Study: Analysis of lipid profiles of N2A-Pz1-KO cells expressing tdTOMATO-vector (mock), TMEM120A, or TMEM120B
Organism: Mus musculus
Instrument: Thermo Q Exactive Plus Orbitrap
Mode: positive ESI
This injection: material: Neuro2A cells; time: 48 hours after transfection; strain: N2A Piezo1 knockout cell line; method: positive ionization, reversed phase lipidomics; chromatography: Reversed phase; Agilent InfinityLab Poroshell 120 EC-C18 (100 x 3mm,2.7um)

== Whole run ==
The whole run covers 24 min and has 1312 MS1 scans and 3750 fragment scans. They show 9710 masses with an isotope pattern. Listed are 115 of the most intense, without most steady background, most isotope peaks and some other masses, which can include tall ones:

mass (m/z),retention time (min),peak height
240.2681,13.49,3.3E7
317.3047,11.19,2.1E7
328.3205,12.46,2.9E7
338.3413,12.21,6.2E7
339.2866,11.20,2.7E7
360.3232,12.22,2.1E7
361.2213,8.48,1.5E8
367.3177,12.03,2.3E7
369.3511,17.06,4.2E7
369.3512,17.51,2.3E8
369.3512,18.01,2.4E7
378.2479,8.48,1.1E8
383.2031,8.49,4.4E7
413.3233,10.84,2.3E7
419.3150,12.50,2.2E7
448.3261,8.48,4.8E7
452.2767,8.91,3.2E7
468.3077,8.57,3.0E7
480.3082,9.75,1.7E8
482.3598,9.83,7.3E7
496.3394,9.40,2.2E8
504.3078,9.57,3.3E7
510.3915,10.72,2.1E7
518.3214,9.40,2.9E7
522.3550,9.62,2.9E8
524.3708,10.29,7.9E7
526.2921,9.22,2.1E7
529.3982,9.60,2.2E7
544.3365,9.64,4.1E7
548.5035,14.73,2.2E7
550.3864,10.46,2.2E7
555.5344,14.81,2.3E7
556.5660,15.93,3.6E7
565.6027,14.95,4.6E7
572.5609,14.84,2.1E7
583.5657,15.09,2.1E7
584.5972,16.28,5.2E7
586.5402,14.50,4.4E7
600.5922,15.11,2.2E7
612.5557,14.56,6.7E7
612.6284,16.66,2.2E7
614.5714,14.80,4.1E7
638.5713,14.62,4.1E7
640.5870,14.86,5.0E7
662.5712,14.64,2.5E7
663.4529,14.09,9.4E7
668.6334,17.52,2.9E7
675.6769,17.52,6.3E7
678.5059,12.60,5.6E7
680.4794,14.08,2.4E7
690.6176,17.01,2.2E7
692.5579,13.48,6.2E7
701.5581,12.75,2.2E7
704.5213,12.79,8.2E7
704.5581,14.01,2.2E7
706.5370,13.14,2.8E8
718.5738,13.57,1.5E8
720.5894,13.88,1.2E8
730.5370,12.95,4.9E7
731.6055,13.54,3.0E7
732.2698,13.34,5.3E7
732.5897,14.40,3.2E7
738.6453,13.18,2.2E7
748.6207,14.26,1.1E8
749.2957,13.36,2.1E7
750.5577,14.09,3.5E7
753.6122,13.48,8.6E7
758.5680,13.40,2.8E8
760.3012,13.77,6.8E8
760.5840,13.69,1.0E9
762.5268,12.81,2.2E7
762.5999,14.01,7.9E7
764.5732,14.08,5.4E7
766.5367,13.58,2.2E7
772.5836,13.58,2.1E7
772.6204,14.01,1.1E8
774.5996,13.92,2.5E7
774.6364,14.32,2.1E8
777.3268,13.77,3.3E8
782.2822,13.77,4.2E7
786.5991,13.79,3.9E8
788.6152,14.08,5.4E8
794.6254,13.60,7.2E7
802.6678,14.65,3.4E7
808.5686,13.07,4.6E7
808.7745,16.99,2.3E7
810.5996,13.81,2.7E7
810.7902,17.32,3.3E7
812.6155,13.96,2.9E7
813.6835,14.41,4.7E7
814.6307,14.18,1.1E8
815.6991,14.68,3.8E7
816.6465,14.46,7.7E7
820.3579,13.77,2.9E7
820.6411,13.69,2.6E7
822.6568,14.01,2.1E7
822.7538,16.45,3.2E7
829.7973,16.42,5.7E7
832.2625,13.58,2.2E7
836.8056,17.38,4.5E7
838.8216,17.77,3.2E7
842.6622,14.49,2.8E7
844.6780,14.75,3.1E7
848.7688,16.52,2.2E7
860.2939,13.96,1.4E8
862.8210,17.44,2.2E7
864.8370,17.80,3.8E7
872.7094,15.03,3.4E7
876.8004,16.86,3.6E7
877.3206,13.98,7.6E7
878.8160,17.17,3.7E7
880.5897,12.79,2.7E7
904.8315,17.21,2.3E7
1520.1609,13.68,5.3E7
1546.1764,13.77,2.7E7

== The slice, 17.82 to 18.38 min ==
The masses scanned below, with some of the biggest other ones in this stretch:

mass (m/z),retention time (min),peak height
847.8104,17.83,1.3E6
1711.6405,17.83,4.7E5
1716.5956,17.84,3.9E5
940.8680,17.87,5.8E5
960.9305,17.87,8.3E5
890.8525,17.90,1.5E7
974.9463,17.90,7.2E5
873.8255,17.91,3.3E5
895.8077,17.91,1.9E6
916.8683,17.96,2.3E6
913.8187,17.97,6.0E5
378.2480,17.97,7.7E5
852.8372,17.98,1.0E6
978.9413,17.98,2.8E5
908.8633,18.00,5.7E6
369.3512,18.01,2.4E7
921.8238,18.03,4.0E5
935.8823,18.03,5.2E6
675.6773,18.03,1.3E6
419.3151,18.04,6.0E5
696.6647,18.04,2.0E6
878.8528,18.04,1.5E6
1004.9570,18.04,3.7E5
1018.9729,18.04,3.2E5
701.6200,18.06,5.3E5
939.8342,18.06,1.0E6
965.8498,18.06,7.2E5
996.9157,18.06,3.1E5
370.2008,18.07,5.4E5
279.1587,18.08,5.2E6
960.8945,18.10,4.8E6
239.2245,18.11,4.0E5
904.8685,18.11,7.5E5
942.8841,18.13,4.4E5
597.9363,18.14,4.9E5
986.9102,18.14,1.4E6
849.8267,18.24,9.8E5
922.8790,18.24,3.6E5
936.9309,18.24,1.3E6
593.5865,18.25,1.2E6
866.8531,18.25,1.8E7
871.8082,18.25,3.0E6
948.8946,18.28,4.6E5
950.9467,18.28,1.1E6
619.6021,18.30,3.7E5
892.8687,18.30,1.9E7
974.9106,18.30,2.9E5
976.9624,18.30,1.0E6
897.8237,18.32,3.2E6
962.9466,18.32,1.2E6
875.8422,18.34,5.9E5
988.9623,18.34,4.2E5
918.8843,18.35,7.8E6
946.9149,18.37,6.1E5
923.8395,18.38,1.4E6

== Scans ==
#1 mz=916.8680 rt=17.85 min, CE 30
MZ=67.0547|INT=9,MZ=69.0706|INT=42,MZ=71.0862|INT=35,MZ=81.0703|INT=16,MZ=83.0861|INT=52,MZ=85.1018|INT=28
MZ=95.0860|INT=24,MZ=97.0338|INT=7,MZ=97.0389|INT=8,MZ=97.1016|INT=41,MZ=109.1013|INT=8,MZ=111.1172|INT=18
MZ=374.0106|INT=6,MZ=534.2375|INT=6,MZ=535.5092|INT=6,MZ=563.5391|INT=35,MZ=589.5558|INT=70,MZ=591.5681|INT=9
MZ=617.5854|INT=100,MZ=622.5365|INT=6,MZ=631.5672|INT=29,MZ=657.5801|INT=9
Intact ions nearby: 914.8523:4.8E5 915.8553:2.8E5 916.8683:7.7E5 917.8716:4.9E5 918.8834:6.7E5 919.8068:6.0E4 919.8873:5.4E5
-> Composition C59H114NO5+; not identified further. Class: Glycerolipids.
Fragment ions:
- 67.0547 C5H7+
- 69.0706 C5H9+
- 71.0862 C5H11+
- 81.0703 C6H9+
- 83.0861 C6H11+
- 85.1018 C6H13+
- 95.0860 C7H11+
- 97.1016 C7H13+
- 109.1013 C8H13+
- 111.1172 C8H15+
- 535.5092 C35H67O3+
- 589.5558 C39H73O3+
- 631.5672 C41H75O4+

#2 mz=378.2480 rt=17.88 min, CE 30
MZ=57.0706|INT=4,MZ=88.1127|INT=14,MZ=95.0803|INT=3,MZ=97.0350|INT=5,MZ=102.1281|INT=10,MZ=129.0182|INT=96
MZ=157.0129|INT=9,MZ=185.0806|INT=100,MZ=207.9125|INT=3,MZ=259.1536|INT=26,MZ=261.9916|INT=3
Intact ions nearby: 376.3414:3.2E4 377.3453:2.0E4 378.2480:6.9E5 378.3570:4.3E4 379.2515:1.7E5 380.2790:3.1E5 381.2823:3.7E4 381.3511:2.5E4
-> Likely Tributyl citrate, CCCCOC(=O)CC(O)(CC(=O)OCCCC)C(=O)OCCCC or a close isomer (C18H32O7, [M+NH4]+). Class: Carboxylic acids and derivatives.
Possible structures for C18H32O7 [M+NH4]+ (probability):
- 0.40 Tributyl citrate, CCCCOC(=O)CC(O)(CC(=O)OCCCC)C(=O)OCCCC
- 0.04 tris(2-methylpropyl) 2-hydroxypropane-1,2,3-tricarboxylate, CC(C)COC(=O)CC(O)(CC(=O)OCC(C)C)C(=O)OCC(C)C
- 0.56 other
Fragment ions:
- 129.0182 C5H5O4+
- 157.0129 C6H5O5+
- 185.0806 C9H13O4+

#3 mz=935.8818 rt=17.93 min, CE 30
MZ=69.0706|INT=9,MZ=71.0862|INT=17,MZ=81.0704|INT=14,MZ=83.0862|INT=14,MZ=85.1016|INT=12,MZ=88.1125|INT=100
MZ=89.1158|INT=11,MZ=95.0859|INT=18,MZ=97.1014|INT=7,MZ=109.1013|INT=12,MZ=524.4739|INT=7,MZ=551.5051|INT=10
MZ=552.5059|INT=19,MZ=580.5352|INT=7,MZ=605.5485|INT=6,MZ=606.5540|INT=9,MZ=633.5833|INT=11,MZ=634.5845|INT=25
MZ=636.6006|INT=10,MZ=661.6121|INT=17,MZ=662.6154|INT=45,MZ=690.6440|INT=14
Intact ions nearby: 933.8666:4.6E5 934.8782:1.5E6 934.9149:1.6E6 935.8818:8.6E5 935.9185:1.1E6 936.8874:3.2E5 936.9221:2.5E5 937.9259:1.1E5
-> Composition C59H116NO6+; not identified further. Class: Glycerolipids. What was isolated is the M+1 isotope of that ion. The spectrum may be mixed.

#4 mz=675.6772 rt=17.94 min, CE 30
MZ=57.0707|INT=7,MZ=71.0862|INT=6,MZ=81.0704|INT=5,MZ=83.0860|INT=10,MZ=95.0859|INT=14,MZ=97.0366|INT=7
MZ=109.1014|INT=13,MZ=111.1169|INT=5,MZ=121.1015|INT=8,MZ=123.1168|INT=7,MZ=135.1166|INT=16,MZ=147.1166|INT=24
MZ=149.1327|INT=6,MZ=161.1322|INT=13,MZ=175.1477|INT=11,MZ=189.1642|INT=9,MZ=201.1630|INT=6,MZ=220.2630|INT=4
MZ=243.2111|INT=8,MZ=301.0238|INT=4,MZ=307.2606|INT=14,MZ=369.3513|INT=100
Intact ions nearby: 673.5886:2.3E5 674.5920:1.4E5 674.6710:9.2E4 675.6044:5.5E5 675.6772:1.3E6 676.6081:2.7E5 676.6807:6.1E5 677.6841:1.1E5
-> Fragments with one fitting formula: 149.1327 C11H17+, 123.1168 C9H15+, 121.1015 C9H13+, 111.1169 C8H15+, 109.1014 C8H13+, 95.0859 C7H11+, 83.0860 C6H11+, 81.0704 C6H9+, 71.0862 C5H11+. Formula: undetermined. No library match.

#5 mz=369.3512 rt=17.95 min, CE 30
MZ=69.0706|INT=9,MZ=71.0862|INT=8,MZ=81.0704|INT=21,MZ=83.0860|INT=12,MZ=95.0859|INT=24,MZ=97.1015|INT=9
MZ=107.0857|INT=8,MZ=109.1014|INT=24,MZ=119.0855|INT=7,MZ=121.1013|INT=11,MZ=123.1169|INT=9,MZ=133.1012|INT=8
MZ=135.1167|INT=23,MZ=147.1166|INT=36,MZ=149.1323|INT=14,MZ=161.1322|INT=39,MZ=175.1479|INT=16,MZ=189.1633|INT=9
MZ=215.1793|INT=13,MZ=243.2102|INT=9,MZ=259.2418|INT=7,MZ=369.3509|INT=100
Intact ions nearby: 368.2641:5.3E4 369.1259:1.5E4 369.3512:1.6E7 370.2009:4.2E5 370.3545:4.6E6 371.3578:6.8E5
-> [M+H-2H2O]+ of C27H48O2; a weak lead is 5-beta-cholestan-3-beta,6-beta-diol, CC(C)CCCC(C)C1CCC2C3CC(O)C4CC(O)CCC4(C)C3CCC12C or something close to it. Class: Steroids and steroid derivatives.
Fragment ions:
- 69.0706 C5H9+
- 71.0862 C5H11+
- 81.0704 C6H9+
- 83.0860 C6H11+
- 95.0859 C7H11+
- 97.1015 C7H13+
- 107.0857 C8H11+
- 109.1014 C8H13+
- 119.0855 C9H11+
- 121.1013 C9H13+
- 123.1169 C9H15+
- 133.1012 C10H13+
- 135.1167 C10H15+
- 147.1166 C11H15+
- 149.1323 C11H17+
- 161.1322 C12H17+
- 175.1479 C13H19+
- 189.1633 C14H21+
- 215.1793 C16H23+
- 259.2418 C19H31+
- 369.3509 precursor

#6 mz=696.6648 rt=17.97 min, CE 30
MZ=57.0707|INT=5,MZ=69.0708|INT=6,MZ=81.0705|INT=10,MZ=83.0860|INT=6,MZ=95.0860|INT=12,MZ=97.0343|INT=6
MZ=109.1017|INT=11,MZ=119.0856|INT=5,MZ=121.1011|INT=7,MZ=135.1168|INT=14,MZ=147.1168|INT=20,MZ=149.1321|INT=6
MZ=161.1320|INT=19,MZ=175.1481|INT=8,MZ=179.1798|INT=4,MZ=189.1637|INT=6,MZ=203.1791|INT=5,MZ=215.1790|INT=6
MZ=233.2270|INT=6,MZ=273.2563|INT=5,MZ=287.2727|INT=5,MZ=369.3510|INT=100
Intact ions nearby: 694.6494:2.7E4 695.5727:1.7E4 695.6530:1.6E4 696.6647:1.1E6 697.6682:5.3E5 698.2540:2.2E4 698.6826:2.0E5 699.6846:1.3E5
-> CE 20:1, C47H82O2, [M+NH4]+; cholesteryl ester by its class-specific fragments.
Fragment ions:
- 57.0707 C4H9+
- 69.0708 C5H9+
- 81.0705 C6H9+
- 83.0860 C6H11+
- 95.0860 C7H11+
- 109.1017 C8H13+
- 119.0856 C9H11+
- 121.1011 C9H13+
- 135.1168 C10H15+
- 147.1168 C11H15+
- 149.1321 C11H17+
- 161.1320 C12H17+
- 175.1481 C13H19+
- 179.1798 C13H23+
- 189.1637 C14H21+
- 203.1791 C15H23+
- 215.1790 C16H23+
- 233.2270 C17H29+

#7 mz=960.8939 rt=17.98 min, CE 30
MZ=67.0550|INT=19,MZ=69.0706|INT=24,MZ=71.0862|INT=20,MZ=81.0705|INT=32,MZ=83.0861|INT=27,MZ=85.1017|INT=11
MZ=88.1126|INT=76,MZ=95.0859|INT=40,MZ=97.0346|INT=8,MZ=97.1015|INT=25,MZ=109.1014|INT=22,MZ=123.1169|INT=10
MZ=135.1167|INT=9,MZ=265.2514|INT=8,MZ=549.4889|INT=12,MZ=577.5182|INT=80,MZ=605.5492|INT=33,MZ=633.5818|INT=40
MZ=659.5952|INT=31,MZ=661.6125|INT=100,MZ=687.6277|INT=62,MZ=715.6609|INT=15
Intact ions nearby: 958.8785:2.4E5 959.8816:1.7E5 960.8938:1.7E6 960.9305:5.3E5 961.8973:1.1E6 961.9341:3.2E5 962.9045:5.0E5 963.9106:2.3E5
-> Composition C61H118NO6+; not identified further. Class: Glycerolipids.
Fragment ions:
- 67.0550 C5H7+
- 69.0706 C5H9+
- 71.0862 C5H11+
- 81.0705 C6H9+
- 83.0861 C6H11+
- 85.1017 C6H13+
- 95.0859 C7H11+
- 97.1015 C7H13+
- 109.1014 C8H13+
- 123.1169 C9H15+
- 135.1167 C10H15+
- 549.4889 C35H65O4+
- 633.5818 C41H77O4+
- 715.6609 C47H87O4+

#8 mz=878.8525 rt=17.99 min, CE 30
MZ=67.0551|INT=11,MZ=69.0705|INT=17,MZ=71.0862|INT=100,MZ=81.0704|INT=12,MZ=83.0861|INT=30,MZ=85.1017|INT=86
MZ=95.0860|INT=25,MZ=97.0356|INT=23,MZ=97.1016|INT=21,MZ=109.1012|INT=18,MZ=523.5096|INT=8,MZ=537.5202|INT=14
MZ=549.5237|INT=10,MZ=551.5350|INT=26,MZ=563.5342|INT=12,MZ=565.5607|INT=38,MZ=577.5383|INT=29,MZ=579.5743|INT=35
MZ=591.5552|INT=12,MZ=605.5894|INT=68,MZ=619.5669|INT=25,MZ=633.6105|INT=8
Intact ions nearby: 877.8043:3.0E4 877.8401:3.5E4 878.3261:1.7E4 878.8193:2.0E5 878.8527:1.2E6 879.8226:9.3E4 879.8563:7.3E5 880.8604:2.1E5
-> Best ion formula, uncertain: C56H112NO5+.
Fragment ions:
- 67.0551 C5H7+
- 69.0705 C5H9+
- 71.0862 C5H11+
- 81.0704 C6H9+
- 83.0861 C6H11+
- 85.1017 C6H13+
- 95.0860 C7H11+
- 97.1016 C7H13+
- 109.1012 C8H13+
- 523.5096 C34H67O3+
- 605.5894 C40H77O3+

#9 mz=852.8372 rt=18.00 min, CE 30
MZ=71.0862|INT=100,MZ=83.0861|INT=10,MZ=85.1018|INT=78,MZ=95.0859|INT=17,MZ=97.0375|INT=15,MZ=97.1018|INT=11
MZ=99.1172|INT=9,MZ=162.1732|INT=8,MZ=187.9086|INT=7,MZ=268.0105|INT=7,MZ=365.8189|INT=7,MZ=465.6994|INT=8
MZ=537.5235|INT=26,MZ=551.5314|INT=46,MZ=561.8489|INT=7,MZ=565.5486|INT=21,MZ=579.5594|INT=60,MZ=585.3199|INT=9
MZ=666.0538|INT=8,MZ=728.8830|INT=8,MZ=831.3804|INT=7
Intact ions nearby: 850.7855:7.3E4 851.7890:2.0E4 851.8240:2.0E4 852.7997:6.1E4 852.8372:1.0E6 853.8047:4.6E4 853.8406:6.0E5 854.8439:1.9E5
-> Best ion formula, uncertain: C54H110NO5+. Class: Glycerolipids.
Fragment ions:
- 71.0862 C5H11+
- 83.0861 C6H11+
- 85.1018 C6H13+
- 95.0859 C7H11+
- 97.1018 C7H13+
- 99.1172 C7H15+

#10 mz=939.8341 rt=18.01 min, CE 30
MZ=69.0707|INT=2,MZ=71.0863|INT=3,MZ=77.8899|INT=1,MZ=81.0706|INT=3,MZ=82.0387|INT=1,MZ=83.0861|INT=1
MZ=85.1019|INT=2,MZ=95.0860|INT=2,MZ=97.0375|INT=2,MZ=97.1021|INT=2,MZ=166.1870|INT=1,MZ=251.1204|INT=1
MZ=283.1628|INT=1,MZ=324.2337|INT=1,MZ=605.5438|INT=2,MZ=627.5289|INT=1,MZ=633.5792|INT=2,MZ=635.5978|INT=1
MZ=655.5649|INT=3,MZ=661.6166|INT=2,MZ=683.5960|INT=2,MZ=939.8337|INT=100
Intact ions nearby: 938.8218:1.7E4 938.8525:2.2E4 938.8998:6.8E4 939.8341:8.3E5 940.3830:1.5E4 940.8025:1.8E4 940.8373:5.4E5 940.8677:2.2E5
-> Best ion formula, uncertain: C59H112NaO6+.
Fragment ions:
- 69.0707 C5H9+
- 71.0863 C5H11+
- 81.0706 C6H9+
- 83.0861 C6H11+
- 85.1019 C6H13+
- 95.0860 C7H11+
- 97.1021 C7H13+
- 633.5792 C39H78NaO4+
- 655.5649 C41H76NaO4+
- 683.5960 C43H80NaO4+
- 939.8337 precursor

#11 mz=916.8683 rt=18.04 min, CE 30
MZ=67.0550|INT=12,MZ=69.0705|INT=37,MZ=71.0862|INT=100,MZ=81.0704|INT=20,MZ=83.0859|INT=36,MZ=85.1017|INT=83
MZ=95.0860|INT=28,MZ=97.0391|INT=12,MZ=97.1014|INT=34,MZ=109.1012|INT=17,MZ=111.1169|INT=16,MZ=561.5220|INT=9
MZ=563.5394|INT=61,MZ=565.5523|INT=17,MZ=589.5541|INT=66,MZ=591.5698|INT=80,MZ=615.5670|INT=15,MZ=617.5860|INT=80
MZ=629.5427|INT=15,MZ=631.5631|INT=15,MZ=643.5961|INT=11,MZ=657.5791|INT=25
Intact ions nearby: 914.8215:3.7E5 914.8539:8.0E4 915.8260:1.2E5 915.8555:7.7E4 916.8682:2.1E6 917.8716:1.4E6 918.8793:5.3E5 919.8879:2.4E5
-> Likely formula C59H110O5 ([M+NH4]+, ion C59H114NO5+).

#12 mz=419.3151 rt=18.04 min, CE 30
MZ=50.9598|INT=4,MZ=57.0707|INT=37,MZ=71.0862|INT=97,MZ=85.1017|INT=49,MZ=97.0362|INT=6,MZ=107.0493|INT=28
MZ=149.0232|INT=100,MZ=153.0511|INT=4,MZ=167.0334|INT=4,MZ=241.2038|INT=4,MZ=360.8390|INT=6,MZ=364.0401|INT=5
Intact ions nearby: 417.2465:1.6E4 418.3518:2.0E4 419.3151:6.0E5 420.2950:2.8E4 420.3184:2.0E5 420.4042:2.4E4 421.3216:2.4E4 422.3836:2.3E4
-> Fragments with one fitting formula: 107.0493 C7H7O+, 85.1017 C6H13+, 71.0862 C5H11+. Formula: undetermined. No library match.

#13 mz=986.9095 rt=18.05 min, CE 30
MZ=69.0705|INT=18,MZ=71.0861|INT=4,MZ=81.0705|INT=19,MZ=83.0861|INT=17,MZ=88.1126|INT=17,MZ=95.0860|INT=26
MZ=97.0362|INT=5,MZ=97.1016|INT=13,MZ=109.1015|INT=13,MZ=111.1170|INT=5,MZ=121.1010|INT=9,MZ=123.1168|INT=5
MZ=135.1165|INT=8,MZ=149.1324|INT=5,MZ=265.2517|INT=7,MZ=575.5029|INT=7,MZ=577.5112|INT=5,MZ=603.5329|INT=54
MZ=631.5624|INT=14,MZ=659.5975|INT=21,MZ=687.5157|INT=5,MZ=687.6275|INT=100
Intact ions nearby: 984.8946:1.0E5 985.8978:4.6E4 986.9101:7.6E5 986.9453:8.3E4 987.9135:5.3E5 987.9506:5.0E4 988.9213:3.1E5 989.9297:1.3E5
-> Composition C63H120NO6+; not identified further.

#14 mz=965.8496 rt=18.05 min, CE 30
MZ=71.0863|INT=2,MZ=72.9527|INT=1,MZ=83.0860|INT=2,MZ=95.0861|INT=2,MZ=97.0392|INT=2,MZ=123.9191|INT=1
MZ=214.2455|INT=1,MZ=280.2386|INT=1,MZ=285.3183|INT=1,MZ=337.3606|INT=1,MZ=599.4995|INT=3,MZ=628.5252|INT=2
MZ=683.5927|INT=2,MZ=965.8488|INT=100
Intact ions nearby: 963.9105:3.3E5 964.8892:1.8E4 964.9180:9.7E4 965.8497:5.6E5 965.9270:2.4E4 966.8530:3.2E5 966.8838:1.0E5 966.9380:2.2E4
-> Composition C61H114NaO6+; not identified further. This ion alone may not settle the call.

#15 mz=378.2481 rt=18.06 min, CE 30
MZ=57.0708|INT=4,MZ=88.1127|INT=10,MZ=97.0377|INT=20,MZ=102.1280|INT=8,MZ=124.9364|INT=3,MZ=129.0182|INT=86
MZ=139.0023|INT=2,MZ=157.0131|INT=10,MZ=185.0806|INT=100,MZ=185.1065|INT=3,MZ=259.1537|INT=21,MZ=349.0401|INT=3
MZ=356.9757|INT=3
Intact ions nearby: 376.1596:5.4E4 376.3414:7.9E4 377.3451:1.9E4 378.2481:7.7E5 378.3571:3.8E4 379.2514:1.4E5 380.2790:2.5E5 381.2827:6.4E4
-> Likely Tributyl citrate, CCCCOC(=O)CC(O)(CC(=O)OCCCC)C(=O)OCCCC or a close isomer (C18H32O7, [M+NH4]+). Class: Carboxylic acids and derivatives.
Possible structures for C18H32O7 [M+NH4]+ (probability):
- 0.40 Tributyl citrate, CCCCOC(=O)CC(O)(CC(=O)OCCCC)C(=O)OCCCC
- 0.04 tris(2-methylpropyl) 2-hydroxypropane-1,2,3-tricarboxylate, CC(C)COC(=O)CC(O)(CC(=O)OCC(C)C)C(=O)OCC(C)C
- 0.56 other
Fragment ions:
- 129.0182 C5H5O4+
- 157.0131 C6H5O5+
- 185.0806 C9H13O4+
- 259.1537 C13H23O5+

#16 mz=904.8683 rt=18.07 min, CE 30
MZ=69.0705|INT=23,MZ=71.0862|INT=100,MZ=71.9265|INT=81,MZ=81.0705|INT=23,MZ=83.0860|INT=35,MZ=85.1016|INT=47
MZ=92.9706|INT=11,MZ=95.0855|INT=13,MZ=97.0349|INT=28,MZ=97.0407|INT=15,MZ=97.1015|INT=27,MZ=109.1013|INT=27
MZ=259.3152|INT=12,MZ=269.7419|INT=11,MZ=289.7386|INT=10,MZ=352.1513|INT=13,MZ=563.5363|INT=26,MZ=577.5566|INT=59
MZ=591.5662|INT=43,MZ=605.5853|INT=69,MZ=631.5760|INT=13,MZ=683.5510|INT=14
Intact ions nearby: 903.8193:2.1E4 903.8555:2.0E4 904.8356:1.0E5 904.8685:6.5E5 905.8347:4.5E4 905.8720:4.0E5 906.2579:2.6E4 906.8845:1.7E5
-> Likely formula C58H110O5 ([M+NH4]+, ion C58H114NO5+).
Fragment ions:
- 69.0705 C5H9+
- 71.0862 C5H11+
- 81.0705 C6H9+
- 83.0860 C6H11+
- 85.1016 C6H13+
- 95.0855 C7H11+
- 97.1015 C7H13+
- 109.1013 C8H13+
- 577.5566 C38H73O3+

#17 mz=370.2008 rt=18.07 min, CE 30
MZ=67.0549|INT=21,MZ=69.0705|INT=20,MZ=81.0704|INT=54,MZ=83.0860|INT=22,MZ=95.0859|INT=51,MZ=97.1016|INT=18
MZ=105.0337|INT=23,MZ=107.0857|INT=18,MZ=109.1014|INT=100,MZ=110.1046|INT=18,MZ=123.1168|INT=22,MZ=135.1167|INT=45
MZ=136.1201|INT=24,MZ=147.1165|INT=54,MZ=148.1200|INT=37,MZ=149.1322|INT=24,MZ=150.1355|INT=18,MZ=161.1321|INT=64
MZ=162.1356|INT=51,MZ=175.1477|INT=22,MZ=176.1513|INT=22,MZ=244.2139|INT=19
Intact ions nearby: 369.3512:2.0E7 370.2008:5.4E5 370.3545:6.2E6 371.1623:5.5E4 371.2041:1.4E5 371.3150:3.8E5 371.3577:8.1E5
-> Likely formula C22H24O4 ([M+NH4]+, ion C22H28NO4+). Class: Benzene and substituted derivatives. A better scan would help confirm this. The spectrum may be mixed.
Possible structures for C22H24O4 [M+NH4]+ (probability):
- 0.27 [4-(benzoyloxymethyl)cyclohexyl]methyl benzoate, O=C(OCC1CCC(COC(=O)c2ccccc2)CC1)c1ccccc1
- 0.04 O=C(OCC1CCCCC1COC(=O)c1ccccc1)c1ccccc1 (in silico)
- 0.69 other
Fragment ions:
- 67.0549 C5H7+
- 69.0705 C5H9+
- 81.0704 C6H9+
- 83.0860 C6H11+
- 95.0859 C7H11+
- 97.1016 C7H13+
- 105.0337 C7H5O+
- 107.0857 C8H11+
- 109.1014 C8H13+
- 123.1168 C9H15+
- 135.1167 C10H15+
- 147.1165 C11H15+
- 149.1322 C11H17+
- 161.1321 C12H17+
- 175.1477 C13H19+

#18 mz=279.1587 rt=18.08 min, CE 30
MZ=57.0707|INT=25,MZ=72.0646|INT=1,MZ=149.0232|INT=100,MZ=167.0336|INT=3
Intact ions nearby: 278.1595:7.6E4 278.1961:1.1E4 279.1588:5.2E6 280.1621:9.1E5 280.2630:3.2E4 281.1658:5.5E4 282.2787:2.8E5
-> Likely formula C16H22O4 ([M+H]+, ion C16H23O4+). Class: Benzene and substituted derivatives.
Fragment ions:
- 57.0707 C4H9+
- 149.0232 C8H5O3+

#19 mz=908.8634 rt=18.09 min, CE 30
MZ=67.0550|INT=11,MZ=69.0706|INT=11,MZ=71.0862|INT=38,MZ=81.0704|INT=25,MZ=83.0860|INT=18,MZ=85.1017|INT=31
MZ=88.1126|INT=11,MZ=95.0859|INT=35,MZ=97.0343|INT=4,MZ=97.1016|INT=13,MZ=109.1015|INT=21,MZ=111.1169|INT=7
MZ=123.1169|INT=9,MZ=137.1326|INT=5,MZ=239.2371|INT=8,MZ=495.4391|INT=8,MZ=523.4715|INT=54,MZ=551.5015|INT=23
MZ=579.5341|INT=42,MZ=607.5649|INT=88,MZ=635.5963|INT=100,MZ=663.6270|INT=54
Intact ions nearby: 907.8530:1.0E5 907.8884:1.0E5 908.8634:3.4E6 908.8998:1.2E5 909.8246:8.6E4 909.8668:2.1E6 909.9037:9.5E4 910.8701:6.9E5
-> Composition C57H114NO6+; not identified further.

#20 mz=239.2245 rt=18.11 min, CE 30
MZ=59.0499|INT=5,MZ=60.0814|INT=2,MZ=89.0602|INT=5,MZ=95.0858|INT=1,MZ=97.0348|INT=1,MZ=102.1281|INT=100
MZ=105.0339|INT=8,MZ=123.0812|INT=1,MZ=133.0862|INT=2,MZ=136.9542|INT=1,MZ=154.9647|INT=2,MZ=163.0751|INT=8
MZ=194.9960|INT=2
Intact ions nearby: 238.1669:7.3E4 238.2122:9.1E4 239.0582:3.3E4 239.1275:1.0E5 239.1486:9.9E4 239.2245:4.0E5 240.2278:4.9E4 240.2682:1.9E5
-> Fragments with one fitting formula: 102.1281 C6H16N+. Formula: undetermined. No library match.

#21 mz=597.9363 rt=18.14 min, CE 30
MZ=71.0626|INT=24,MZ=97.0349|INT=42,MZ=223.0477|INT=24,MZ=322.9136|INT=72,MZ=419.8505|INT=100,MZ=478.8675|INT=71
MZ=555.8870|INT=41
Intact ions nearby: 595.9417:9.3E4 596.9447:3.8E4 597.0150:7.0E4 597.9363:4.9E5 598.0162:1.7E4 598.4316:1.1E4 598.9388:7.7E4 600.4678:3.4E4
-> Reads as inorganic or metal-containing ion.

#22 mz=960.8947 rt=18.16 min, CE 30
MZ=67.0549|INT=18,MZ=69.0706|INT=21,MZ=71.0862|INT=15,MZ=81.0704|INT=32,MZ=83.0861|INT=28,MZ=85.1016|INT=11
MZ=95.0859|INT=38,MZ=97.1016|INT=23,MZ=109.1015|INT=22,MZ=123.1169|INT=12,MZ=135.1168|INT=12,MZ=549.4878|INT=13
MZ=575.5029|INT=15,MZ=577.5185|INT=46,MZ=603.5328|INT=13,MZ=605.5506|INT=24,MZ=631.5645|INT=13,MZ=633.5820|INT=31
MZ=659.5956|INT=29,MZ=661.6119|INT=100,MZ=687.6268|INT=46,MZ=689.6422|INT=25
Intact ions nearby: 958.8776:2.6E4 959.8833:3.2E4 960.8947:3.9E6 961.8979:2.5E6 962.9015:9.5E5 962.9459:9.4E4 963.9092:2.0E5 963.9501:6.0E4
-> Level 3: TG 58:2 | C61H114O6 | [M+NH4]+.
Fragment ions:
- 67.0549 C5H7+
- 69.0706 C5H9+
- 71.0862 C5H11+
- 81.0704 C6H9+
- 83.0861 C6H11+
- 85.1016 C6H13+
- 95.0859 C7H11+
- 97.1016 C7H13+
- 109.1015 C8H13+
- 123.1169 C9H15+
- 135.1168 C10H15+
- 549.4878 C35H65O4+
- 605.5506 C39H73O4+
- 633.5820 C41H77O4+

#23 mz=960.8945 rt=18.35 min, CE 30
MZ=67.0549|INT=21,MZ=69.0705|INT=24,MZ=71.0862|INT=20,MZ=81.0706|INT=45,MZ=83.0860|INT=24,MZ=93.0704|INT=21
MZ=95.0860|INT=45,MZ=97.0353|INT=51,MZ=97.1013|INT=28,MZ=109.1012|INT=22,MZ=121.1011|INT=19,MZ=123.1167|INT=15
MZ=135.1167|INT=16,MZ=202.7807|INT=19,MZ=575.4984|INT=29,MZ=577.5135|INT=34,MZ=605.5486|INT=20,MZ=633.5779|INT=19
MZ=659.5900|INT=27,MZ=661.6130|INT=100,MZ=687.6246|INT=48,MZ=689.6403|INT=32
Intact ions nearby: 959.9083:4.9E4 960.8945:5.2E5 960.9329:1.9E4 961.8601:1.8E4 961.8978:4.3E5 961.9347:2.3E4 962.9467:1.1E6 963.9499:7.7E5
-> Likely formula C61H114O6 ([M+NH4]+, ion C61H118NO6+). Class: Glycerolipids.
Fragment ions:
- 67.0549 C5H7+
- 69.0705 C5H9+
- 71.0862 C5H11+
- 81.0706 C6H9+
- 83.0860 C6H11+
- 93.0704 C7H9+
- 95.0860 C7H11+
- 97.1013 C7H13+
- 109.1012 C8H13+
- 121.1011 C9H13+
- 123.1167 C9H15+
- 135.1167 C10H15+
- 661.6130 C43H81O4+

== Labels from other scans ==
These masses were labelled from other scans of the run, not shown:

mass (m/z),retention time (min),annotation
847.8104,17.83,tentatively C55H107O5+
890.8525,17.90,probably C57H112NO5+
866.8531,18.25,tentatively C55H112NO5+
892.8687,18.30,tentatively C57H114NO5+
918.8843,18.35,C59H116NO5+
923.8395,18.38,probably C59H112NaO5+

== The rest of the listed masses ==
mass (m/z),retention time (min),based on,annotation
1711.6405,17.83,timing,probably [2M+NH4]+ of the molecule that gives 847.8104 (tentatively C55H106O5)
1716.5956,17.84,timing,probably [2M+Na]+ of the molecule that gives 847.8104 (tentatively C55H106O5)
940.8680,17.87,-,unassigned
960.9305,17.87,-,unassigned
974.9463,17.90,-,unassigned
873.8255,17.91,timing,probably [M+H]+ of the molecule that gives 890.8525 (C57H108O5)
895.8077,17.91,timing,probably [M+Na]+ of the molecule that gives 890.8525 (C57H108O5)
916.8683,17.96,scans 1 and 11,probably C59H110O5 [M+NH4]+
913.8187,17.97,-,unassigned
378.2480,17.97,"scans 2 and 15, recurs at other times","likely Tributyl citrate or an isomer, C18H32O7 [M+NH4]+, usually a lab contaminant (perhaps background, or a peak's tail)"
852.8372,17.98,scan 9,tentatively C54H110NO5+
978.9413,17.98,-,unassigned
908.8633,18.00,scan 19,probably C57H114NO6+
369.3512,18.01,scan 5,"tentatively 5-beta-cholestan-3-beta,6-beta-diol or an isomer, C27H48O2 [M+H-2H2O]+"
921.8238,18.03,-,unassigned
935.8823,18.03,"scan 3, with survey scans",probably an isotope peak of 934.8790
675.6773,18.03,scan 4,unassigned
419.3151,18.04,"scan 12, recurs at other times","unassigned (perhaps background, or a peak's tail)"
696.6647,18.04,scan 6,"CE 20:1, C47H82O2 [M+NH4]+"
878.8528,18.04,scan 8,tentatively C56H112NO5+
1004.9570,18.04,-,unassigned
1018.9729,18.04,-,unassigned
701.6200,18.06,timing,probably [M+Na]+ of the molecule that gives 696.6647 (CE 20:1)
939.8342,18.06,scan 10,tentatively C59H112NaO6+
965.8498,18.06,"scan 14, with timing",probably [M+Na]+ of the molecule that gives 960.8945 (TG 58:2)
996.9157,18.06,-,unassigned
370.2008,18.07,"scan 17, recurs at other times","probably C22H24O4 [M+NH4]+ (the spectrum may be mixed) (perhaps background, or a peak's tail)"
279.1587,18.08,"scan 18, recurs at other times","probably C16H22O4 [M+H]+ (perhaps background, or a peak's tail)"
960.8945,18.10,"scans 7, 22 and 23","TG 58:2, C61H114O6 [M+NH4]+"
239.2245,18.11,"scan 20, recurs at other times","unassigned (perhaps background, or a peak's tail)"
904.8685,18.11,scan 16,probably C58H110O5 [M+NH4]+
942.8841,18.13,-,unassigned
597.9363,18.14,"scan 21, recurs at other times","probably an inorganic or metal-containing ion (perhaps background, or a peak's tail)"
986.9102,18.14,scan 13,probably C63H120NO6+
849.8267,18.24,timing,probably [M+H]+ of the molecule that gives 866.8531 (tentatively C55H108O5)
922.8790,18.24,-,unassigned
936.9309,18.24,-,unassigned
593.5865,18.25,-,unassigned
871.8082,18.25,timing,probably [M+Na]+ of the molecule that gives 866.8531 (tentatively C55H108O5)
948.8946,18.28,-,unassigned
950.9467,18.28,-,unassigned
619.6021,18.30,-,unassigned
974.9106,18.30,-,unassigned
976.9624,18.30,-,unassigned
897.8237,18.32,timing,probably [M+Na]+ of the molecule that gives 892.8687 (tentatively C57H110O5)
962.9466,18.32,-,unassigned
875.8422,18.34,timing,probably [M+H]+ of the molecule that gives 892.8687 (tentatively C57H110O5)
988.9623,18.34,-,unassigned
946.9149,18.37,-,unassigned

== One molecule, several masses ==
- At 17.83 min, 3 masses probably come from one molecule, C55H106O5: 847.8104 [M+H]+, 1716.5956 [2M+Na]+ and 1711.6405 [2M+NH4]+.
- At 17.90 min, 3 masses probably come from one molecule, C57H108O5: 890.8525 [M+NH4]+, 873.8255 [M+H]+ and 895.8077 [M+Na]+.
- At 18.04 min, 2 masses probably come from one molecule, CE 20:1 (C47H82O2): 696.6647 [M+NH4]+ and 701.6200 [M+Na]+.
- At 18.10 min, 2 masses probably come from one molecule, TG 58:2 (C61H114O6): 960.8945 [M+NH4]+ and 965.8498 [M+Na]+.
- At 18.25 min, 3 masses probably come from one molecule, C55H108O5: 866.8531 [M+NH4]+, 849.8267 [M+H]+ and 871.8082 [M+Na]+.
- At 18.30 min, 3 masses probably come from one molecule, C57H110O5: 892.8687 [M+NH4]+, 875.8422 [M+H]+ and 897.8237 [M+Na]+.